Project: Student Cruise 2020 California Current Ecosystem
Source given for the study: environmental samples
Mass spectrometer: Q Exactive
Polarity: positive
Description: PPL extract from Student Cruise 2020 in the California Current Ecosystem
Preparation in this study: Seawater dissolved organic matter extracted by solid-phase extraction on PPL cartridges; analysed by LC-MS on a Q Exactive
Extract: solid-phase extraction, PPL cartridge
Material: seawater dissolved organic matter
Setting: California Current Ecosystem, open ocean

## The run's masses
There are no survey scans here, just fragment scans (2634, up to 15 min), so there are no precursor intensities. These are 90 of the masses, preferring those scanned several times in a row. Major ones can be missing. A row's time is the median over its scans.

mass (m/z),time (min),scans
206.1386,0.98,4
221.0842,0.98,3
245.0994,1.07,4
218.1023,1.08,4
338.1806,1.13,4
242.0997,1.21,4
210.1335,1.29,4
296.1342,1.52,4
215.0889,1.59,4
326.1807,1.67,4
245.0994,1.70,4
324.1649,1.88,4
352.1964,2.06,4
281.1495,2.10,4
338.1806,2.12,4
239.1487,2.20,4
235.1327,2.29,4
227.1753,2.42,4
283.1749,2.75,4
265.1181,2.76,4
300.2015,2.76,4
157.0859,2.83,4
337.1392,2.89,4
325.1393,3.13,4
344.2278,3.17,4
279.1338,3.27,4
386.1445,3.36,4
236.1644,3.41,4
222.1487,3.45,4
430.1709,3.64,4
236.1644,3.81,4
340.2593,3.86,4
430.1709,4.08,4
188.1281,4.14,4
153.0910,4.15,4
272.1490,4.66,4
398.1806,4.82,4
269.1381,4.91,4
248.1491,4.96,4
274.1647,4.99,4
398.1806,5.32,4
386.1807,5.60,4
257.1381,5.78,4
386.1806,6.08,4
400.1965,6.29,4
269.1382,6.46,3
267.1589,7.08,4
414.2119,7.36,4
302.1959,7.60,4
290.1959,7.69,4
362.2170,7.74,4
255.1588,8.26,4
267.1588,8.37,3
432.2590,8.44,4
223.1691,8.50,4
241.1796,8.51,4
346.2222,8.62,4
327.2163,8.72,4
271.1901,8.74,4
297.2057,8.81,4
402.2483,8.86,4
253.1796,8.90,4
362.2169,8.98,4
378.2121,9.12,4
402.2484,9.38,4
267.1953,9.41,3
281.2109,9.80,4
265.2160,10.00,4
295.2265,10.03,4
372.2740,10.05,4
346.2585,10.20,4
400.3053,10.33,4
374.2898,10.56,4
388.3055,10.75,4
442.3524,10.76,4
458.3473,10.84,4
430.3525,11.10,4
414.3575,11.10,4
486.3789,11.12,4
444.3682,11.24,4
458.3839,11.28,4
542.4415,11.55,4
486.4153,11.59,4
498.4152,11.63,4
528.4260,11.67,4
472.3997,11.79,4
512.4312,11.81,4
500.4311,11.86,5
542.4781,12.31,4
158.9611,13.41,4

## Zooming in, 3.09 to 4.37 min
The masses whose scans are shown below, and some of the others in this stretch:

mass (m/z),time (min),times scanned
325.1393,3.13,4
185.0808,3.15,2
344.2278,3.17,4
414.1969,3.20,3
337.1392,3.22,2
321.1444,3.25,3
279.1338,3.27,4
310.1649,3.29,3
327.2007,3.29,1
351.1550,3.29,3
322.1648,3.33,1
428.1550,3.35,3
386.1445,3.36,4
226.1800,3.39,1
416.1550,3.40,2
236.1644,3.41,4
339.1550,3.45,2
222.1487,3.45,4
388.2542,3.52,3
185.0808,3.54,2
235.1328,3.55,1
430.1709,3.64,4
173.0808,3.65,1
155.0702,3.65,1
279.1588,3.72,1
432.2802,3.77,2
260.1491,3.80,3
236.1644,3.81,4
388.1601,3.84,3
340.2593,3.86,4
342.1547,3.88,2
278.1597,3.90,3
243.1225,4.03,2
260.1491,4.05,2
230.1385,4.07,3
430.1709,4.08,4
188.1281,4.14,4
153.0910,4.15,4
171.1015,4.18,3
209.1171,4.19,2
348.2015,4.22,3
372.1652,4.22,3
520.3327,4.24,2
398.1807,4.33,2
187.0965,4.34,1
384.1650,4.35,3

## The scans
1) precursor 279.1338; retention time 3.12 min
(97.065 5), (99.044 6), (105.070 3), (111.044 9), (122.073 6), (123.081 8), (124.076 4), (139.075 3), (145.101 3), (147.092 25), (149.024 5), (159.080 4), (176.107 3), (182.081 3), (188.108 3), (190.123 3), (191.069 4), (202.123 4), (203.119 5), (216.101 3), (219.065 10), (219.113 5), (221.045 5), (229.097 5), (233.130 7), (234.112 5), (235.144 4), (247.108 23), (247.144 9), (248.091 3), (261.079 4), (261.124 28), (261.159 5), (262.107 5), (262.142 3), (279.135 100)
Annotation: Ion formula C14H19N2O4+; adduct and structure open. (p = 0.97).
Peak assignments: 279.135 C14H19N2O4+ (precursor) | 261.124 C14H17N2O3+ (H2O lost) | 247.108 C13H15N2O3+ (CH4O lost) | 235.144 C13H19N2O2+ (CO2 lost) | 234.112 C13H16NO3+ (CH3NO lost) | 229.097 C13H13N2O2+ | 219.113 C12H15N2O2+ (C2H4O2 lost) | 219.065 C12H11O4+ (C2H8N2 lost) | 216.101 C13H14NO2+ (CH5NO2 lost) | 203.119 C12H15N2O+ (C2H4O3 lost) | 202.123 C13H16NO+ (CH3NO3 lost) | 190.123 C12H16NO+ (C2H3NO3 lost) | 188.108 C12H14NO+ (C2H5NO3 lost) | 182.081 C9H12NO3+ (C5H7NO lost) | 176.107 C11H14NO+ | 159.080 C11H11O+ | 149.024 C8H5O3+ | 147.092 C9H11N2+ | 145.101 C11H13+ | 139.075 C8H11O2+ | 124.076 C7H10NO+ | 122.073 C8H10O+• | 111.044 C6H7O2+ | 105.070 C8H9+ | 99.044 C5H7O2+ | 97.065 C6H9O+

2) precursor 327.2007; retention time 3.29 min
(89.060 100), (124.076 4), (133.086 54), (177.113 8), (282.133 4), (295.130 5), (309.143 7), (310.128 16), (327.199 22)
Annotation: [M+H]+ of C14H30O8; a weak lead is heptaethylene glycol, OCCOCCOCCOCCOCCOCCOCCO or something close to it. (p = 0.68).
Chance of each structure for C14H30O8 [M+H]+: heptaethylene glycol, OCCOCCOCCOCCOCCOCCOCCO 14% | something else 86%
Peak assignments: 327.199 C14H31O8+ (precursor) | 177.113 C8H17O4+ | 89.060 C4H9O2+

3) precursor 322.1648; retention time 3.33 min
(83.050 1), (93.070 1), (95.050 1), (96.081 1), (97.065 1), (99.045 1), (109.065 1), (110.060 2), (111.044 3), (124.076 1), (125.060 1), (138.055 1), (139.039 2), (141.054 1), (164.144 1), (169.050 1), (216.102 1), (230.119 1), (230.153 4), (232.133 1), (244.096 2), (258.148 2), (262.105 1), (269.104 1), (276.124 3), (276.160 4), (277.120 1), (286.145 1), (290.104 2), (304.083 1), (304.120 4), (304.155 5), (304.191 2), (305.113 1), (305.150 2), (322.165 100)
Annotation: Likely formula C17H23NO5 ([M+H]+, ion C17H24NO5+). (p = 0.85).
Peak assignments: 322.165 C17H24NO5+ (precursor) | 304.155 C17H22NO4+ (H2O lost) | 276.160 C16H22NO3+ (CH2O2 lost) | 276.124 C15H18NO4+ (C2H6O lost) | 258.148 C16H20NO2+ (CH2O2 + H2O lost) | 232.133 C14H18NO2+ (C3H6O3 lost) | 230.153 C15H20NO+ (C2H4O4 lost) | 216.102 C13H14NO2+ | 169.050 C8H9O4+ | 164.144 C11H18N+ | 141.054 C7H9O3+ | 139.039 C7H7O3+ | 138.055 C7H8NO2+ | 125.060 C7H9O2+ | 124.076 C7H10NO+ | 111.044 C6H7O2+ | 110.060 C6H8NO+ | 109.065 C7H9O+ | 99.045 C5H7O2+ | 97.065 C6H9O+ | 96.081 C6H10N+ | 95.050 C6H7O+ | 93.070 C7H9+ | 83.050 C5H7O+

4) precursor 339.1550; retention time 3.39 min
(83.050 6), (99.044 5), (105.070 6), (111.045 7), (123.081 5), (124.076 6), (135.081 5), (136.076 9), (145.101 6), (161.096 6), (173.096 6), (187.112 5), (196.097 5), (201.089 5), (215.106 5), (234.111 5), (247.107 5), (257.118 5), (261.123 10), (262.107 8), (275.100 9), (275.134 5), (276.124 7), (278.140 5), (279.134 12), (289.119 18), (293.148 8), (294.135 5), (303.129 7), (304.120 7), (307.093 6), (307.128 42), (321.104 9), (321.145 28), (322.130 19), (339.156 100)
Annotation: [M+H]+ of C16H22N2O6; a weak lead is COC(=O)C(N)CCC(=O)NC(Cc1ccc(O)cc1)C(=O)OC or something close to it. (p = 0.52). Class: Carboxylic acids and derivatives. A better scan would help confirm this.
Chance of each structure for C16H22N2O6 [M+H]+: COC(=O)C(N)CCC(=O)NC(Cc1ccc(O)cc1)C(=O)OC 24% | something else 76%
Peak assignments: 339.156 C16H23N2O6+ (precursor) | 321.145 C16H21N2O5+ (H2O lost) | 307.128 C15H19N2O5+ (CH4O lost) | 289.119 C15H17N2O4+ | 279.134 C14H19N2O4+ (C2H4O2 lost) | 278.140 C15H20NO4+ (CH3NO2 lost) | 276.124 C15H18NO4+ (CH5NO2 lost) | 262.107 C14H16NO4+ (C2H7NO2 lost) | 261.123 C14H17N2O3+ (C2H6O3 lost) | 247.107 C13H15N2O3+ (C3H8O3 lost) | 215.106 C14H15O2+ | 196.097 C10H14NO3+ | 187.112 C13H15O+ | 173.096 C12H13O+ | 161.096 C11H13O+ | 145.101 C11H13+ | 136.076 C8H10NO+ | 135.081 C9H11O+ | 124.076 C7H10NO+ | 111.045 C6H7O2+ | 105.070 C8H9+ | 99.044 C5H7O2+ | 83.050 C5H7O+

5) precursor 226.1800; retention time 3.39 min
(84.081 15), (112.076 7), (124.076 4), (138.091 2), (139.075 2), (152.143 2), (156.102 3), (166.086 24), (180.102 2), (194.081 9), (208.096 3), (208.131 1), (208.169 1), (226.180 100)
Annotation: Tentative composition C13H24NO2+. This spectrum alone may not be enough to confirm it.

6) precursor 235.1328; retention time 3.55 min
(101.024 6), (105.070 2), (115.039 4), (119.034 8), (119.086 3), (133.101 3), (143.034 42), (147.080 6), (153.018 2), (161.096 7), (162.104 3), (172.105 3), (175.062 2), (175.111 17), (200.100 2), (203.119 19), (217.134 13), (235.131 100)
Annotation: Losses from the precursor: C2H4O2 to 175.111. Fragments with one fitting formula: 119.086 C9H11+, 115.039 C5H7O3+, 101.024 C4H5O3+.

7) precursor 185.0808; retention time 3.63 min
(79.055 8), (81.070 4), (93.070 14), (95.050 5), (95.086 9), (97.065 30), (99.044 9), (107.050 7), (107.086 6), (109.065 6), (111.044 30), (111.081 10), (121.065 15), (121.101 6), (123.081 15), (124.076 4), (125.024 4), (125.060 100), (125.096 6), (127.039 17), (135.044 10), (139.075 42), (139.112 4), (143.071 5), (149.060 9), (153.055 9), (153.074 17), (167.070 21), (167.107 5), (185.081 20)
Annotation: Ion formula C9H13O4+; adduct and structure open. (p = 1.00).
Peak assignments: 185.081 C9H13O4+ (precursor) | 167.070 C9H11O3+ (H2O lost) | 153.055 C8H9O3+ (CH4O lost) | 149.060 C9H9O2+ (2 H2O lost) | 143.071 C7H11O3+ (C2H2O lost) | 139.075 C8H11O2+ (CH2O2 lost) | 135.044 C8H7O2+ | 127.039 C6H7O3+ (C3H6O lost) | 125.060 C7H9O2+ (C2H4O2 lost) | 125.024 C6H5O3+ (C3H8O lost) | 121.065 C8H9O+ (CH2O2 + H2O lost) | 111.081 C7H11O+ (C2H2O3 lost) | 111.044 C6H7O2+ (C3H6O2 lost) | 109.065 C7H9O+ (C2H4O3 lost) | 107.086 C8H11+ (CH2O4 lost) | 107.050 C7H7O+ (C2H6O3 lost) | 99.044 C5H7O2+ (C4H6O2 lost) | 97.065 C6H9O+ (C3H4O3 lost) | 95.086 C7H11+ (C2H2O4 lost) | 95.050 C6H7O+ (C3H6O3 lost) | 93.070 C7H9+ (C2H4O4 lost) | 81.070 C6H9+ | 79.055 C6H7+

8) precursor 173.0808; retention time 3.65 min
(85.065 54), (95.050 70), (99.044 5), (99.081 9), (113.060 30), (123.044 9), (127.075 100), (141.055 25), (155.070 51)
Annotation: Ion formula C8H13O4+; adduct and structure open. (p = 1.00).
Peak assignments: 155.070 C8H11O3+ (H2O lost) | 141.055 C7H9O3+ (CH4O lost) | 127.075 C7H11O2+ (CH2O2 lost) | 123.044 C7H7O2+ | 113.060 C6H9O2+ (C2H4O2 lost) | 99.081 C6H11O+ (C2H2O3 lost) | 99.044 C5H7O2+ (C3H6O2 lost) | 95.050 C6H7O+ (C2H6O3 lost) | 85.065 C5H9O+ (C3H4O3 lost)

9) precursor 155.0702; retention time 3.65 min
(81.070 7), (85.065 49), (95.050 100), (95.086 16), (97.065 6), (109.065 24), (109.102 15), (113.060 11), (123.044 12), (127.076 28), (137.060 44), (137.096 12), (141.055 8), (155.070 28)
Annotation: Ion formula C8H11O3+; adduct and structure open. (p = 1.00).
Peak assignments: 155.070 C8H11O3+ (precursor) | 141.055 C7H9O3+ (CH2 lost) | 137.060 C8H9O2+ (H2O lost) | 127.076 C7H11O2+ (CO lost) | 123.044 C7H7O2+ (CH4O lost) | 113.060 C6H9O2+ (C2H2O lost) | 109.065 C7H9O+ (CH2O2 lost) | 97.065 C6H9O+ (C2H2O2 lost) | 95.050 C6H7O+ (C2H4O2 lost) | 85.065 C5H9O+ (C3H2O2 lost) | 81.070 C6H9+ (C2H2O3 lost)

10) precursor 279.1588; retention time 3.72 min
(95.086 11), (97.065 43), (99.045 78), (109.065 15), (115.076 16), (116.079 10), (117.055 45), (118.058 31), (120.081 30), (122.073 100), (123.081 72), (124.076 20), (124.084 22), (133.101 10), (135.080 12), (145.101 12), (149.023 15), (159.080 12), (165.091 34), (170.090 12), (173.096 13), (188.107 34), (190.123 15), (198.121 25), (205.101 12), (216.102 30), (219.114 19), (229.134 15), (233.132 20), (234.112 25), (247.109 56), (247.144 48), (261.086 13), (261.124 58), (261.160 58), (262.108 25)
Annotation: Tentative formulas, best first: C16H23O4+, score 0.33. Fragments with one fitting formula: 173.096 C12H13O+, 145.101 C11H13+, 135.080 C9H11O+, 120.081 C8H10N+, 117.055 C5H9O3+, 115.076 C6H11O2+, 109.065 C7H9O+, 99.045 C5H7O2+, 97.065 C6H9O+.

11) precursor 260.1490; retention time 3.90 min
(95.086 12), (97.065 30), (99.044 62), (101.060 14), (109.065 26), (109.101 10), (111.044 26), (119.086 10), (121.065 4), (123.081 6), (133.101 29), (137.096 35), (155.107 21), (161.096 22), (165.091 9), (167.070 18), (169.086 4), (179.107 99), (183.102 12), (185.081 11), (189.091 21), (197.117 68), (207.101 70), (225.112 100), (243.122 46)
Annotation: Ion formula C12H22NO5+; adduct and structure open. (p = 1.00).
Peak assignments: 243.122 C12H19O5+ (NH3 lost) | 225.112 C12H17O4+ (H2O + NH3 lost) | 207.101 C12H15O3+ (2 H2O + NH3 lost) | 197.117 C11H17O3+ (CH5NO2 lost) | 189.091 C12H13O2+ | 185.081 C9H13O4+ (C3H9NO lost) | 183.102 C10H15O3+ (C2H7NO2 lost) | 179.107 C11H15O2+ | 169.086 C9H13O3+ (C3H9NO2 lost) | 167.070 C9H11O3+ | 165.091 C10H13O2+ | 161.096 C11H13O+ | 155.107 C9H15O2+ | 121.065 C8H9O+ | 119.086 C9H11+ | 111.044 C6H7O2+ | 109.101 C8H13+ | 109.065 C7H9O+ | 101.060 C5H9O2+ | 99.044 C5H7O2+ | 97.065 C6H9O+ | 95.086 C7H11+

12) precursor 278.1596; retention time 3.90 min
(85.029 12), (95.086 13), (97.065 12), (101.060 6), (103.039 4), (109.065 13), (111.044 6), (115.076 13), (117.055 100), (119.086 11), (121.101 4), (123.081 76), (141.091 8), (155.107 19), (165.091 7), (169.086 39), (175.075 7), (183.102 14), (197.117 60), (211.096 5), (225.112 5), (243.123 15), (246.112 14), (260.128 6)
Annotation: Ion formula C12H24NO6+; adduct and structure open. (p = 1.00).
Peak assignments: 243.123 C12H19O5+ (H2O + NH3 lost) | 225.112 C12H17O4+ (2 H2O + NH3 lost) | 211.096 C11H15O4+ | 197.117 C11H17O3+ | 183.102 C10H15O3+ | 175.075 C11H11O2+ | 169.086 C9H13O3+ | 165.091 C10H13O2+ | 155.107 C9H15O2+ | 141.091 C8H13O2+ | 119.086 C9H11+ | 117.055 C5H9O3+ | 115.076 C6H11O2+ | 111.044 C6H7O2+ | 109.065 C7H9O+ | 103.039 C4H7O3+ | 101.060 C5H9O2+ | 97.065 C6H9O+ | 95.086 C7H11+ | 85.029 C4H5O2+

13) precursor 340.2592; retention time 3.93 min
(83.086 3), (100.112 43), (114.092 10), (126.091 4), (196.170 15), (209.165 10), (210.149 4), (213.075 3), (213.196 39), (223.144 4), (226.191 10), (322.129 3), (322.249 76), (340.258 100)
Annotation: Likely formula C18H33N3O3 ([M+H]+, ion C18H34N3O3+). (p = 0.92). Class: Lactams.
Chance of each structure for C18H33N3O3 [M+H]+: O=C1CCCCCNC(=O)CCCCC(=O)NCCCCCCN1 (in silico) 17% | O=C1CCCCCNC(=O)CCCCCNC(=O)CCCCCN1 12% | something else 71%
Peak assignments: 340.258 C18H34N3O3+ (precursor) | 322.249 C18H32N3O2+ (H2O lost) | 226.191 C12H24N3O+ | 223.144 C12H19N2O2+ | 213.196 C12H25N2O+ | 210.149 C12H20NO2+ | 209.165 C12H21N2O+ | 196.170 C12H22NO+ | 126.091 C7H12NO+ | 114.092 C6H12NO+ | 100.112 C6H14N+ | 83.086 C6H11+

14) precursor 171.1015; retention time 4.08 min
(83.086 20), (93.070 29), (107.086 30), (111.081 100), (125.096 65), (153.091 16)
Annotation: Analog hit: 3-phenyllactic acid | O=C(O)C(O)Cc1ccccc1 | [M+H]+ | delta +4.0313 | +H4. (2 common, 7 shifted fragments) Likely C9H14O3, observed as [M+H]+. Most simply four more hydrogens, position undetermined. The scaffold is a hypothesis.
Peak assignments: 153.091 C9H13O2+ (H2O lost) | 125.096 C8H13O+ (CH2O2 lost) | 111.081 C7H11O+ (C2H4O2 lost) | 107.086 C8H11+ (CH2O2 + H2O lost) | 93.070 C7H9+ (C2H6O3 lost) | 83.086 C6H11+ (C3H4O3 lost)

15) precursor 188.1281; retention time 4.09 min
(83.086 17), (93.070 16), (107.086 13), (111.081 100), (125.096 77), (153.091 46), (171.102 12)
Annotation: Comes out with scan 14, and together they fit one molecule, C9H14O3, as [M+H]+ there and [M+NH4]+ here. So this ion is probably C9H18NO3+.
Peak assignments: 171.102 C9H15O3+ (NH3 lost) | 153.091 C9H13O2+ (H2O + NH3 lost) | 125.096 C8H13O+ (CH5NO2 lost) | 111.081 C7H11O+ (C2H7NO2 lost) | 107.086 C8H11+ | 93.070 C7H9+ | 83.086 C6H11+

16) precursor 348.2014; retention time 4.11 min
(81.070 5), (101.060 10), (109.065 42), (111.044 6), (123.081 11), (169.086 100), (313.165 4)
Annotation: Likely formula C16H26O7 ([M+NH4]+, ion C16H30NO7+). (p = 0.96).
Peak assignments: 313.165 C16H25O6+ (H2O + NH3 lost) | 169.086 C9H13O3+ | 111.044 C6H7O2+ | 109.065 C7H9O+ | 101.060 C5H9O2+ | 81.070 C6H9+

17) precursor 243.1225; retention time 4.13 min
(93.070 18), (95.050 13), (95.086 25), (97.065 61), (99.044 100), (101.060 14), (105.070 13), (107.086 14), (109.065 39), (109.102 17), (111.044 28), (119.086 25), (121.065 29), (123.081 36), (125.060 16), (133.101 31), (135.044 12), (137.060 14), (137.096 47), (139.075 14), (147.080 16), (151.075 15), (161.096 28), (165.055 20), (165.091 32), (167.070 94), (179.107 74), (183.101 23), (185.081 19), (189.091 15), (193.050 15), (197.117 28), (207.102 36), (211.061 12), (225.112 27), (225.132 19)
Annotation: Ion formula C12H19O5+; adduct and structure open. (p = 1.00).
Peak assignments: 225.112 C12H17O4+ (H2O lost) | 207.102 C12H15O3+ (2 H2O lost) | 197.117 C11H17O3+ (CH2O2 lost) | 189.091 C12H13O2+ (3 H2O lost) | 185.081 C9H13O4+ (C3H6O lost) | 183.101 C10H15O3+ (C2H4O2 lost) | 179.107 C11H15O2+ (CH2O2 + H2O lost) | 167.070 C9H11O3+ (C3H8O2 lost) | 165.091 C10H13O2+ (C2H6O3 lost) | 165.055 C9H9O3+ | 161.096 C11H13O+ | 151.075 C9H11O2+ (C3H8O3 lost) | 147.080 C10H11O+ | 139.075 C8H11O2+ | 137.060 C8H9O2+ | 125.060 C7H9O2+ | 121.065 C8H9O+ | 119.086 C9H11+ | 111.044 C6H7O2+ | 109.102 C8H13+ | 109.065 C7H9O+ | 107.086 C8H11+ | 105.070 C8H9+ | 101.060 C5H9O2+ | 99.044 C5H7O2+ | 97.065 C6H9O+ | 95.086 C7H11+ | 95.050 C6H7O+ | 93.070 C7H9+

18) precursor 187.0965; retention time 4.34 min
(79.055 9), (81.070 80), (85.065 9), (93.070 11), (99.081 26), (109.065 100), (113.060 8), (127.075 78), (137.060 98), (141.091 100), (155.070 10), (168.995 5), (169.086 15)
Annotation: Ion formula C9H15O4+; adduct and structure open. (p = 1.00).
Peak assignments: 169.086 C9H13O3+ (H2O lost) | 155.070 C8H11O3+ (CH4O lost) | 141.091 C8H13O2+ (CH2O2 lost) | 137.060 C8H9O2+ | 127.075 C7H11O2+ (C2H4O2 lost) | 113.060 C6H9O2+ (C3H6O2 lost) | 109.065 C7H9O+ (C2H6O3 lost) | 99.081 C6H11O+ (C3H4O3 lost) | 93.070 C7H9+ (C2H6O4 lost) | 85.065 C5H9O+ | 81.070 C6H9+ | 79.055 C6H7+

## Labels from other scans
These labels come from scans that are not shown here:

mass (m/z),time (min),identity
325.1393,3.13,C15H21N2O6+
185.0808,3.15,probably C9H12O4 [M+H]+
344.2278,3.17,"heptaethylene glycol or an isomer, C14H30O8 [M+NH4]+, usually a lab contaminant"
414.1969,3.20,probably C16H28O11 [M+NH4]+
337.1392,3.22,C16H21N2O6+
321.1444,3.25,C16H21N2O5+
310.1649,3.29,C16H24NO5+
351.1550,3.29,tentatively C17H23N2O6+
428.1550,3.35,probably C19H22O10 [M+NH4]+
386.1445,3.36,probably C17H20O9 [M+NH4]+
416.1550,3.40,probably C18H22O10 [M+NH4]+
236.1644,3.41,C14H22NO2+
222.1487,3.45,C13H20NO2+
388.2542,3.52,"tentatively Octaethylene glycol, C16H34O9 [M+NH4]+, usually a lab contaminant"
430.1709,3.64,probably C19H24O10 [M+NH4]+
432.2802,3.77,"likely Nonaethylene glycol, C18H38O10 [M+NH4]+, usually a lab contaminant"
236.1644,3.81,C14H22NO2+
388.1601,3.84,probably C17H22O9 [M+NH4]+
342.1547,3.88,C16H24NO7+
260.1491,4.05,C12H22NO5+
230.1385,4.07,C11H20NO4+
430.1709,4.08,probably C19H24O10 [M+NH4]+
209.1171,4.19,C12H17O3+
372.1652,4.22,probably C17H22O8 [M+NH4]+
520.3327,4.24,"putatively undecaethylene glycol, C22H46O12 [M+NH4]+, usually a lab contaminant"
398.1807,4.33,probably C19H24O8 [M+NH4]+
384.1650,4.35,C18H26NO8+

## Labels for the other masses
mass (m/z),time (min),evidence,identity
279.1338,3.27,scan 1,C14H19N2O4+
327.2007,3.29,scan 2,"tentatively heptaethylene glycol or an isomer, C14H30O8 [M+H]+, usually a lab contaminant"
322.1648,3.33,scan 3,probably C17H23NO5 [M+H]+
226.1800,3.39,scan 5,tentatively C13H24NO2+
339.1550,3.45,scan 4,"tentatively COC(=O)C(N)CCC(=O)NC(Cc1ccc(O)cc1)C(=O)OC or an isomer, C16H22N2O6 [M+H]+"
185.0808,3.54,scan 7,C9H13O4+
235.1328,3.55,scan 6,unlabelled
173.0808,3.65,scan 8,C8H13O4+
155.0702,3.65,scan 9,C8H11O3+
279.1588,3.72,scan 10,unlabelled
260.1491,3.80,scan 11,C12H22NO5+
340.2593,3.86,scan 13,probably C18H33N3O3 [M+H]+
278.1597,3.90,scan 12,C12H24NO6+
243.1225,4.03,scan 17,C12H19O5+
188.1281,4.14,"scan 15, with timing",probably [M+NH4]+ of the molecule that gives 171.1015 (C9H14O3)
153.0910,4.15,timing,probably [M+H-H2O]+ of the molecule that gives 171.1015 (C9H14O3)
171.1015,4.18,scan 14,probably C9H14O3 [M+H]+
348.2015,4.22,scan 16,probably C16H26O7 [M+NH4]+
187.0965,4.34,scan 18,C9H15O4+

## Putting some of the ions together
- At 4.18 min, 3 masses probably come from one molecule, C9H14O3: 171.1015 [M+H]+, 188.1281 [M+NH4]+ and 153.0910 [M+H-H2O]+.